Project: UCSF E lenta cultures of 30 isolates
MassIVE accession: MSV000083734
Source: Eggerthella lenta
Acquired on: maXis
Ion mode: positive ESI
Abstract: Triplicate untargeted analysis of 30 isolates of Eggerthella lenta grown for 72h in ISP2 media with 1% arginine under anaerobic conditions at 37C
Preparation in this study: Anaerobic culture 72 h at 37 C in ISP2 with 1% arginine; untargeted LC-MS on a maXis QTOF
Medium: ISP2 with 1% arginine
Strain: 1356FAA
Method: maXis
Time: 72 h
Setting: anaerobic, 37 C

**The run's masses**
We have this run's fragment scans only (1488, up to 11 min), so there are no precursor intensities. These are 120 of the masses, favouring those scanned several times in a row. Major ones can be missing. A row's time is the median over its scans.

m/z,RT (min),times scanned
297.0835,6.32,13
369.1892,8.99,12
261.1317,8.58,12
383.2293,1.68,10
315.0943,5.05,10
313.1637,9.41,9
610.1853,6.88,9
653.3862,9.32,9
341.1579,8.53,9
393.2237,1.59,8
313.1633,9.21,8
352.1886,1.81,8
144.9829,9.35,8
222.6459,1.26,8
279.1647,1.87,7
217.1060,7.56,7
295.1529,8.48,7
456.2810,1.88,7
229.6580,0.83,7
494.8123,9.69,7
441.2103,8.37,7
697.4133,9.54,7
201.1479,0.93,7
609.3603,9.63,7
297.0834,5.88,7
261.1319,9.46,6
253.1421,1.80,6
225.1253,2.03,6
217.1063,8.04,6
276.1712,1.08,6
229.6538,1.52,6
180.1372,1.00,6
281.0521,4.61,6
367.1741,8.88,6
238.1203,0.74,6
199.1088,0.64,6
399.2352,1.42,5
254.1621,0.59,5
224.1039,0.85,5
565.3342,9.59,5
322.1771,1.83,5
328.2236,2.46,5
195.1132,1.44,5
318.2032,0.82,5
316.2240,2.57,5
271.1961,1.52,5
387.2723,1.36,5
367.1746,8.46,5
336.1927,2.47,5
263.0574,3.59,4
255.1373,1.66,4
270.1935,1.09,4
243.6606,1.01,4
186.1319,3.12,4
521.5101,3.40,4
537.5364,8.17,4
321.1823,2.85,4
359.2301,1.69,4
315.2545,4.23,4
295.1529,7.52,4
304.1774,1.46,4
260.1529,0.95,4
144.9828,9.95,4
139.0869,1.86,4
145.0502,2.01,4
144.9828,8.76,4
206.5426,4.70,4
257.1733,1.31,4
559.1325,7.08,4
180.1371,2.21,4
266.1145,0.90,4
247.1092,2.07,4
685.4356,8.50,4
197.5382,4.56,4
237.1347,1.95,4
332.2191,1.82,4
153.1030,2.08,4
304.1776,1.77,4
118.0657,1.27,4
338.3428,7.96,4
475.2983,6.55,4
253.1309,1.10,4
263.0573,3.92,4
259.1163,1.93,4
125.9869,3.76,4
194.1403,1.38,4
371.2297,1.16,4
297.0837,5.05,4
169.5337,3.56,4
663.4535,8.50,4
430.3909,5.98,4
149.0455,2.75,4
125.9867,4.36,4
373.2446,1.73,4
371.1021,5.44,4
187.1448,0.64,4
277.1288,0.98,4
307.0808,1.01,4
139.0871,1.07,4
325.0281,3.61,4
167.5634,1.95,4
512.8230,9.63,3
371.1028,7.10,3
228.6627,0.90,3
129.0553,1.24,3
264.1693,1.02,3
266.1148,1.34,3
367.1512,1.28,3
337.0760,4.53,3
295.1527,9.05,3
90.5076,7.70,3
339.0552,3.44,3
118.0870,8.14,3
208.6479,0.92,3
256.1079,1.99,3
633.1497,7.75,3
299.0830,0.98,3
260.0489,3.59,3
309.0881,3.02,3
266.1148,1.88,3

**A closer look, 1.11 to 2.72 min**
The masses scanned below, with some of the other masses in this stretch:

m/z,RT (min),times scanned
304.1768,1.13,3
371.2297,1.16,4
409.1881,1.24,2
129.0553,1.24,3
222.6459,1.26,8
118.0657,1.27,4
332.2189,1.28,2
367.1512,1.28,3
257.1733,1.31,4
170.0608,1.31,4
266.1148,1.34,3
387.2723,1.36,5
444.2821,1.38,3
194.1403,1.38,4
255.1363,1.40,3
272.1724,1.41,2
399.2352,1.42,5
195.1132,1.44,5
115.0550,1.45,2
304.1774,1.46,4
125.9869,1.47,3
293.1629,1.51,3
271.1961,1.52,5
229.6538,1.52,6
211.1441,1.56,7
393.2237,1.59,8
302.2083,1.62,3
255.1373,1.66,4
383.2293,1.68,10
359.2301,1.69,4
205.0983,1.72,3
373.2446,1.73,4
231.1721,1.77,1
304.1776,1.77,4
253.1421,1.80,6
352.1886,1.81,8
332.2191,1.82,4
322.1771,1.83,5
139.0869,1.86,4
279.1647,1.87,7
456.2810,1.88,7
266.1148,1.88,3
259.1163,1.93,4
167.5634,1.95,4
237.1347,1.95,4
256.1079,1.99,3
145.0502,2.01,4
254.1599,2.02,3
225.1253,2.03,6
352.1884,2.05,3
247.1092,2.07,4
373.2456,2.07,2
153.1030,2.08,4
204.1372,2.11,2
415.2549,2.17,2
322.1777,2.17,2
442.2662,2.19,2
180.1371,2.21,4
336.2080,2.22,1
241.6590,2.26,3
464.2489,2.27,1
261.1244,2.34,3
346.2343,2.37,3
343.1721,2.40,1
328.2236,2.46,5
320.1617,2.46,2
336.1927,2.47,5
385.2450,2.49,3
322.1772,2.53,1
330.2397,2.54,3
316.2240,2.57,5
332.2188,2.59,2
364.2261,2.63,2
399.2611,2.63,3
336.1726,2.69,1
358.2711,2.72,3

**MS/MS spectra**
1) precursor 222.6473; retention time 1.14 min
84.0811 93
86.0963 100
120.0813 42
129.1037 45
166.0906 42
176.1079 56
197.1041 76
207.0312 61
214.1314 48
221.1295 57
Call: No confident formula. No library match.

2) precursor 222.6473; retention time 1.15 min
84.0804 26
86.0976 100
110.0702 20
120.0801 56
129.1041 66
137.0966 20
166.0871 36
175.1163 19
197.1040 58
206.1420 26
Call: No confident formula. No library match.

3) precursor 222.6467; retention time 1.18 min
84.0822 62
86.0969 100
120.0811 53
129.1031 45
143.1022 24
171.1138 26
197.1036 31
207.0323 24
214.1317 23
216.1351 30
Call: No confident formula. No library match.

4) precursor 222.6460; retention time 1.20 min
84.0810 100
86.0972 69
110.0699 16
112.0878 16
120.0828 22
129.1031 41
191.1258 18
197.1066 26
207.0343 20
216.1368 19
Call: No confident formula. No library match.

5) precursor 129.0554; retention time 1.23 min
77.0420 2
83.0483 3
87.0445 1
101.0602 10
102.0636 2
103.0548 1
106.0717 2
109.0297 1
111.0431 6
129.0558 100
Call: Precursor loses CO to 101.0602, C2H2O to 87.0445. Small ions: 101.0602 C5H9O2+, 87.0445 C4H7O2+. No confident formula. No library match.

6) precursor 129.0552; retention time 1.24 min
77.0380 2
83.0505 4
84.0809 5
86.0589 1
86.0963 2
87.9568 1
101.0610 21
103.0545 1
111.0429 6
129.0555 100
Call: Precursor loses CO to 101.0610, CH2O2 to 83.0505. Small ions: 77.0380 C6H5+. No confident formula. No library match.

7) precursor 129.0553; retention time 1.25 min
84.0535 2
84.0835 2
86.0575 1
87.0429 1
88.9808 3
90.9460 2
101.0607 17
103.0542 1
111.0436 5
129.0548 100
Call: Likely formula C6H8O3 ([M+H]+, ion C6H9O3+). This scan alone may not settle the call. Confidence 0.84.
Fragment ions:
- 101.0607 = C5H9O2+ loss of CO
- 111.0436 = C6H7O2+ loss of H2O
- 129.0548 = C6H9O3+ precursor

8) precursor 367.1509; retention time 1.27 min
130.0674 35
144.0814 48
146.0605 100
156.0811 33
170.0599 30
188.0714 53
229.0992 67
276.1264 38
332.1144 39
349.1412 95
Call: [M+H]+ of C17H22N2O7; best candidate, uncertain: 1-beta-D-Glucopyranosyl-L-tryptophan, NC(Cc1cn(C2OC(CO)C(O)C(O)C2O)c2ccccc12)C(=O)O. Confidence 0.66. Class: Nucleoside and nucleotide analogues.
Fragment ions:
- 144.0814 = C10H10N+
- 146.0605 = C9H8NO+
- 156.0811 = C11H10N+
- 170.0599 = C11H8NO+
- 188.0714 = C11H10NO2+
- 332.1144 = C17H18NO6+ loss of H2O + NH3
- 349.1412 = C17H21N2O6+ loss of H2O
Ranked candidates for C17H22N2O7 [M+H]+:
- 1-beta-D-Glucopyranosyl-L-tryptophan, NC(Cc1cn(C2OC(CO)C(O)C(O)C2O)c2ccccc12)C(=O)O (0.66)
- Tryptophan 2-C-mannoside, NC(Cc1c(C2OC(CO)C(O)C(O)C2O)[nH]c2ccccc12)C(=O)O (0.09)
- none of these (0.25)

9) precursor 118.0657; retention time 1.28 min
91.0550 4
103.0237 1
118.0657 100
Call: Composition C8H8N+; not identified further. This scan alone may not settle the call. Confidence 0.93.
Fragment ions:
- 91.0550 = C7H7+ loss of HCN
- 118.0657 = C8H8N+ precursor

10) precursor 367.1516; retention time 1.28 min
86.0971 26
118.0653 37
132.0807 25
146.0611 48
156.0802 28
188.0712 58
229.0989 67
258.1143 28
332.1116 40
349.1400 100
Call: Likely 1-beta-D-Glucopyranosyl-L-tryptophan, NC(Cc1cn(C2OC(CO)C(O)C(O)C2O)c2ccccc12)C(=O)O or a close isomer (C17H22N2O7, [M+H]+). Confidence 0.71.
Fragment ions:
- 86.0971 = C5H12N+
- 118.0653 = C8H8N+
- 132.0807 = C9H10N+
- 146.0611 = C9H8NO+
- 156.0802 = C11H10N+
- 188.0712 = C11H10NO2+
- 229.0989 = C13H13N2O2+
- 258.1143 = C15H16NO3+
- 332.1116 = C17H18NO6+ loss of H2O + NH3
- 349.1400 = C17H21N2O6+ loss of H2O
Ranked candidates for C17H22N2O7 [M+H]+:
- 1-beta-D-Glucopyranosyl-L-tryptophan, NC(Cc1cn(C2OC(CO)C(O)C(O)C2O)c2ccccc12)C(=O)O (0.10)
- Tryptophan 2-C-mannoside, NC(Cc1c(C2OC(CO)C(O)C(O)C2O)[nH]c2ccccc12)C(=O)O (0.10)
- none of these (0.80)

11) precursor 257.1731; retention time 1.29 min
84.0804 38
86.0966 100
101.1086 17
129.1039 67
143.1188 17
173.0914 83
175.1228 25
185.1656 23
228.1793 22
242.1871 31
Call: Small ions: 86.0966 C5H12N+, 84.0804 C5H10N+. Often a marker: 86.0966 (leucine or isoleucine immonium), 84.0804 (lysine or pipecolate immonium); isomers are possible. No confident formula. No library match.

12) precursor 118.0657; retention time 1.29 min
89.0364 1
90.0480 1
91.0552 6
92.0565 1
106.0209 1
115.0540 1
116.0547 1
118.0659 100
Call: Composition C8H8N+; not identified further. This scan alone may not settle the call. Confidence 0.98.
Fragment ions:
- 91.0552 = C7H7+ loss of HCN
- 118.0659 = C8H8N+ precursor

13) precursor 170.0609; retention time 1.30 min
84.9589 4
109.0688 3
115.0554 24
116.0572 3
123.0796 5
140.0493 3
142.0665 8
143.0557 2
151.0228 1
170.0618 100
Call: Ion formula probably C11H8NO+. Confidence 0.69.
Fragment ions:
- 115.0554 = C9H7+ loss of C2HNO
- 140.0493 = C10H6N+ loss of CH2O
- 170.0618 = C11H8NO+ precursor

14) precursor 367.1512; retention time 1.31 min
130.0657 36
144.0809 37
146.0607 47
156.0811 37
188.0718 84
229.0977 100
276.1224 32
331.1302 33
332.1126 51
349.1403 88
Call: Likely 1-beta-D-Glucopyranosyl-L-tryptophan, NC(Cc1cn(C2OC(CO)C(O)C(O)C2O)c2ccccc12)C(=O)O or a close isomer (C17H22N2O7, [M+H]+). Confidence 0.82.
Fragment ions:
- 130.0657 = C9H8N+
- 144.0809 = C10H10N+
- 146.0607 = C9H8NO+
- 156.0811 = C11H10N+
- 188.0718 = C11H10NO2+
- 229.0977 = C13H13N2O2+
- 276.1224 = C15H18NO4+ loss of C2H5NO3
- 331.1302 = C17H19N2O5+ loss of 2 H2O
- 332.1126 = C17H18NO6+ loss of H2O + NH3
- 349.1403 = C17H21N2O6+ loss of H2O

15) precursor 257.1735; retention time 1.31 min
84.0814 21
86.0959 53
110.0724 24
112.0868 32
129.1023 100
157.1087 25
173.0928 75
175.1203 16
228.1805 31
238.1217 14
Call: Small ions: 112.0868 C5H10N3+, 86.0959 C5H12N+, 84.0814 C5H10N+. Often a marker: 86.0959 (leucine or isoleucine immonium), 84.0814 (lysine or pipecolate immonium); isomers are possible. No confident formula. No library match.

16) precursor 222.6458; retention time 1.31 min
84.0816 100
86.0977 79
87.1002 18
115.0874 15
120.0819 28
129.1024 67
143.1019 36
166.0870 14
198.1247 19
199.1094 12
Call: No confident formula. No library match.

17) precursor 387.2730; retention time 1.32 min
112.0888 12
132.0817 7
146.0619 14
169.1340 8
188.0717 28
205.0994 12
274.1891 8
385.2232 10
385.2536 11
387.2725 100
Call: Likely formula C17H34N6O4 ([M+H]+, ion C17H35N6O4+).

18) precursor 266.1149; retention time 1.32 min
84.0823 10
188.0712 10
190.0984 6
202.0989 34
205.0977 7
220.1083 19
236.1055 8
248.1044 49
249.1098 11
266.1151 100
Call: Likely formula C12H15N3O4 ([M+H]+, ion C12H16N3O4+). Confidence 0.87.
Fragment ions:
- 188.0712 = C11H10NO2+ loss of CH6N2O2
- 190.0984 = C10H12N3O+ loss of C2H4O3
- 202.0989 = C11H12N3O+ loss of CH2O2 + H2O
- 205.0977 = C11H13N2O2+ loss of CH3NO2
- 220.1083 = C11H14N3O2+ loss of CH2O2
- 248.1044 = C12H14N3O3+ loss of H2O
- 266.1151 = C12H16N3O4+ precursor

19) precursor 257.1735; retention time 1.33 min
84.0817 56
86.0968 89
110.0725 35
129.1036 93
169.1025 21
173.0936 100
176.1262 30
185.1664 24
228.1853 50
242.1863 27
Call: Small ions: 86.0968 C5H12N+, 84.0817 C5H10N+. Often a marker: 86.0968 (leucine or isoleucine immonium), 84.0817 (lysine or pipecolate immonium); isomers are possible. No confident formula. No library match.

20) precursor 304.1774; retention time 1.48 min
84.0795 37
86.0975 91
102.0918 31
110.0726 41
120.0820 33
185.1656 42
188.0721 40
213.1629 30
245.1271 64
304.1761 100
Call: Likely N=C(N)NCCCC1NC(=O)C(Cc2ccccc2)NC1=O or a close isomer (C15H21N5O2, [M+H]+). Confidence 0.71. Class: Carboxylic acids and derivatives. This scan alone may not settle the call.
Fragment ions:
- 86.0975 = C5H12N+
- 102.0918 = C5H12NO+
- 120.0820 = C8H10N+
- 188.0721 = C11H10NO2+
- 245.1271 = C12H15N5O+•
- 304.1761 = C15H22N5O2+ precursor

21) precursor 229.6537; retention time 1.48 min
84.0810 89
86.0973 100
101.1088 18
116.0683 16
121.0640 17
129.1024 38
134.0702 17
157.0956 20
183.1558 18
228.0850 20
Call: No confident formula. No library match.

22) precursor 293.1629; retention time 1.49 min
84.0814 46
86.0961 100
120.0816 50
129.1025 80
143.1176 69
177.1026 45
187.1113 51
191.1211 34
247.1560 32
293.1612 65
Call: Precursor loses CH2O2 to 247.1560. Small ions: 120.0816 C8H10N+, 86.0961 C5H12N+, 84.0814 C5H10N+. Often a marker: 120.0816 (phenylalanine immonium), 86.0961 (leucine or isoleucine immonium), 84.0814 (lysine or pipecolate immonium); isomers are possible. No confident formula. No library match.

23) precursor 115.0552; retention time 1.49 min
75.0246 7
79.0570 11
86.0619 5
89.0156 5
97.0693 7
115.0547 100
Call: Ion formula probably C9H7+. This scan alone may not settle the call.

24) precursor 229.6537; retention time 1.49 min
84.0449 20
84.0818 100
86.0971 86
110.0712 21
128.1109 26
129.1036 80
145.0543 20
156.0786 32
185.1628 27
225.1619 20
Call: No confident formula. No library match.

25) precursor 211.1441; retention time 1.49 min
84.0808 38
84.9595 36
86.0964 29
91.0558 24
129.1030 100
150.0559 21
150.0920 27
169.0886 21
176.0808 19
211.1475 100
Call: Small ions: 150.0920 C9H12NO+, 129.1030 C6H13N2O+, 86.0964 C5H12N+, 84.0808 C5H10N+. Often a marker: 86.0964 (leucine or isoleucine immonium), 84.0808 (lysine or pipecolate immonium); isomers are possible. No confident formula. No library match.

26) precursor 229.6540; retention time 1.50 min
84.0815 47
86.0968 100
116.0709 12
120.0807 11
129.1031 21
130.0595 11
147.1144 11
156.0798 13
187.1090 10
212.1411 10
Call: No confident formula. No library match.

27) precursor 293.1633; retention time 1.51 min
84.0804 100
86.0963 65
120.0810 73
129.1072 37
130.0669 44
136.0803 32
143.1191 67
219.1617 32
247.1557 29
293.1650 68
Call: Precursor loses C2H2O3 to 219.1617. Small ions: 143.1191 C7H15N2O+, 120.0810 C8H10N+, 86.0963 C5H12N+, 84.0804 C5H10N+. Often a marker: 120.0810 (phenylalanine immonium), 86.0963 (leucine or isoleucine immonium), 84.0804 (lysine or pipecolate immonium); isomers are possible. Formula candidates: C17H22N2NaO+ 0.08. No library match.

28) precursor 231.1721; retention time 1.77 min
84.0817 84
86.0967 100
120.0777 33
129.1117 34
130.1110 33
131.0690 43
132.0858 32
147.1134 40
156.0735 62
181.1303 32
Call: Small ions: 86.0967 C5H12N+, 84.0817 C5H10N+. Often a marker: 86.0967 (leucine or isoleucine immonium), 84.0817 (lysine or pipecolate immonium); isomers are possible. No confident formula. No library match.

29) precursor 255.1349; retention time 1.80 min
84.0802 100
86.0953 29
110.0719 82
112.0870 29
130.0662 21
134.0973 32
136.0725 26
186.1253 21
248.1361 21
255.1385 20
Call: Likely formula C12H18N2O4 ([M+H]+, ion C12H19N2O4+). This scan alone may not settle the call. Confidence 0.74.
Fragment ions:
- 84.0802 = C5H10N+
- 130.0662 = C9H8N+
- 134.0973 = C9H12N+

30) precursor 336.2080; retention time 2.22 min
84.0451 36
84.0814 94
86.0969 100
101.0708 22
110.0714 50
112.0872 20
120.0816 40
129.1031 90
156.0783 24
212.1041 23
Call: Formula candidates: C21H26N3O+ 0.55. If right, neutral C21H25N3O, [M+H]+. Assuming C21H26N3O+: assigned ions: 129.1031 C6H13N2O+, 120.0816 C8H10N+, 112.0872 C5H10N3+, 110.0714 C5H8N3+, 101.0708 C4H9N2O+, 86.0969 C5H12N+, 84.0814 C5H10N+, 84.0451 C4H6NO+. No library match.

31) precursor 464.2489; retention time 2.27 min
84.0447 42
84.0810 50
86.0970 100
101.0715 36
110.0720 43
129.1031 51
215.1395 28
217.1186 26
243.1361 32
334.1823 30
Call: Ion formula probably C20H35N5NaO6+. This ion alone may not settle the call. Confidence 0.73.
Fragment ions:
- 84.0447 = C4H6NO+
- 84.0810 = C5H10N+
- 86.0970 = C5H12N+
- 101.0715 = C4H9N2O+
- 110.0720 = C5H8N3+
- 129.1031 = C6H13N2O+
- 215.1395 = C10H19N2O3+
- 217.1186 = C9H17N2O4+
- 243.1361 = C14H20NaO2+

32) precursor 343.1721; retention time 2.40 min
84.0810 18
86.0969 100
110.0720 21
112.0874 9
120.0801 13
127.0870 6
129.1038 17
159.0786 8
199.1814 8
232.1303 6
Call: Small ions: 86.0969 C5H12N+, 84.0810 C5H10N+. Often a marker: 86.0969 (leucine or isoleucine immonium), 84.0810 (lysine or pipecolate immonium); isomers are possible. No confident formula. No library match.

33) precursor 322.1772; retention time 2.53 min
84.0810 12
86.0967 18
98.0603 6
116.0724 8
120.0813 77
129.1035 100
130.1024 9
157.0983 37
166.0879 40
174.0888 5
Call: Likely formula C16H23N3O4 ([M+H]+, ion C16H24N3O4+). Confidence 0.99.
Fragment ions:
- 84.0810 = C5H10N+
- 86.0967 = C5H12N+
- 98.0603 = C5H8NO+
- 120.0813 = C8H10N+
- 157.0983 = C7H13N2O2+

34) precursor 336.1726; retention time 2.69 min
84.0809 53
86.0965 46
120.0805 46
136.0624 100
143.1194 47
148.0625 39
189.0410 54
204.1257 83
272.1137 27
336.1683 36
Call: Small ions: 120.0805 C8H10N+, 86.0965 C5H12N+, 84.0809 C5H10N+. Often a marker: 120.0805 (phenylalanine immonium), 86.0965 (leucine or isoleucine immonium), 84.0809 (lysine or pipecolate immonium); isomers are possible. No confident formula. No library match.

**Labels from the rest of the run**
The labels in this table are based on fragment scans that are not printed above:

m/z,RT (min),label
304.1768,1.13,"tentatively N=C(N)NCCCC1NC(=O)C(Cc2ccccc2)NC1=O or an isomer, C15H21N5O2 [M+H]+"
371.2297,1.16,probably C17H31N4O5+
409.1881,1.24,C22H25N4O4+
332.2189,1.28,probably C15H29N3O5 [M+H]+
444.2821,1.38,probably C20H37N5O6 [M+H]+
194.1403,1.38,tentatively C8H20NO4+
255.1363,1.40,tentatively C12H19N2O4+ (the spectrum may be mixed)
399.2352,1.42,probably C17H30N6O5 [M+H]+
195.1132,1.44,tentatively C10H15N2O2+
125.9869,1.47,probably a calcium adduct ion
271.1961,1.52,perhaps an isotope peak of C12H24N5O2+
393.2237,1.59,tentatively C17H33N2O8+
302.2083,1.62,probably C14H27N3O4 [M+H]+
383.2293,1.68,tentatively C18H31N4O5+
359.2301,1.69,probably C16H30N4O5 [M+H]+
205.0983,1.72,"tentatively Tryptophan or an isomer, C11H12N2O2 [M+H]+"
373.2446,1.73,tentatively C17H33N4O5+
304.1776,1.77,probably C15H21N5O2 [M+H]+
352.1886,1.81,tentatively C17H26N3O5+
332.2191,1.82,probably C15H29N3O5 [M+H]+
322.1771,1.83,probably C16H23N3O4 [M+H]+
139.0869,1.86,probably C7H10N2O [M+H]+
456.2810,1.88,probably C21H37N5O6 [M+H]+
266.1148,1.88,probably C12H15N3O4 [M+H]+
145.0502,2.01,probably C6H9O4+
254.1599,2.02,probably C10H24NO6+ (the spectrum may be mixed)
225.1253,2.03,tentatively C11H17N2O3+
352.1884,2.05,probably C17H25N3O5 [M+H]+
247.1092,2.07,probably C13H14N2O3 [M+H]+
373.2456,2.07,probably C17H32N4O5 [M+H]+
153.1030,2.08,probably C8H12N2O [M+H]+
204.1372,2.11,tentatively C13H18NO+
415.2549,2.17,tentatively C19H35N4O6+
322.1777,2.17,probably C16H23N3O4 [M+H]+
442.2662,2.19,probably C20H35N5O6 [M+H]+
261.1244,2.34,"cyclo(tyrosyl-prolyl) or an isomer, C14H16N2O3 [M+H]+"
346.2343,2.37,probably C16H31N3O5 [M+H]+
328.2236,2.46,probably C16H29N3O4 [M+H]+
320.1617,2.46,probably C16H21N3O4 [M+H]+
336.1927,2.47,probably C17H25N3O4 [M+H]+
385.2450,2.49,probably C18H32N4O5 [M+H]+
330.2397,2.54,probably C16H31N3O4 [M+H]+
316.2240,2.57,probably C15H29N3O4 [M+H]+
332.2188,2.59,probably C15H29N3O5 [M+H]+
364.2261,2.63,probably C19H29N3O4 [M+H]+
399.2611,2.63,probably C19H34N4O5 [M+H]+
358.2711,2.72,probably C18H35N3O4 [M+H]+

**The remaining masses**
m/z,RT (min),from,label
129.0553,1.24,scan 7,probably C6H8O3 [M+H]+
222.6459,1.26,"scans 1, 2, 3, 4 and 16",unassigned
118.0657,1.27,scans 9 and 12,probably C8H8N+
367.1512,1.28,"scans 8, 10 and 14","likely 1-beta-D-Glucopyranosyl-L-tryptophan or an isomer, C17H22N2O7 [M+H]+"
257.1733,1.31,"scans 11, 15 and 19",unassigned
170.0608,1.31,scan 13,tentatively C11H8NO+
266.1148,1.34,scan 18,probably C12H15N3O4 [M+H]+
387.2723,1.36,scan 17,probably C17H34N6O4 [M+H]+
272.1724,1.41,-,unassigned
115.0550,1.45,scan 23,tentatively C9H7+
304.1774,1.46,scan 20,"likely N=C(N)NCCCC1NC(=O)C(Cc2ccccc2)NC1=O or an isomer, C15H21N5O2 [M+H]+"
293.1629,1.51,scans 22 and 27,unassigned
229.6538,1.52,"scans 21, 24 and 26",unassigned
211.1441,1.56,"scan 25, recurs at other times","unassigned (perhaps background, or a peak's tail)"
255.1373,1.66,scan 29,probably C12H18N2O4 [M+H]+
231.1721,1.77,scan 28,unassigned
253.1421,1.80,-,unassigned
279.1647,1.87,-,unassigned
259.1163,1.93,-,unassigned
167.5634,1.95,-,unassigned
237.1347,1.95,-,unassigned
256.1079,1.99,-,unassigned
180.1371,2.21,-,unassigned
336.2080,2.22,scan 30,unassigned
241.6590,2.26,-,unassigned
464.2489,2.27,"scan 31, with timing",probably [M+Na]+ of the molecule that gives 442.2662 (C20H35N5O6)
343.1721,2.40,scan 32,unassigned
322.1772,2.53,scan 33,probably C16H23N3O4 [M+H]+
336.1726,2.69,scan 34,unassigned

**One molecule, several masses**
- At 2.19 min, 2 masses probably come from one molecule, C20H35N5O6: 442.2662 [M+H]+ and 464.2489 [M+Na]+.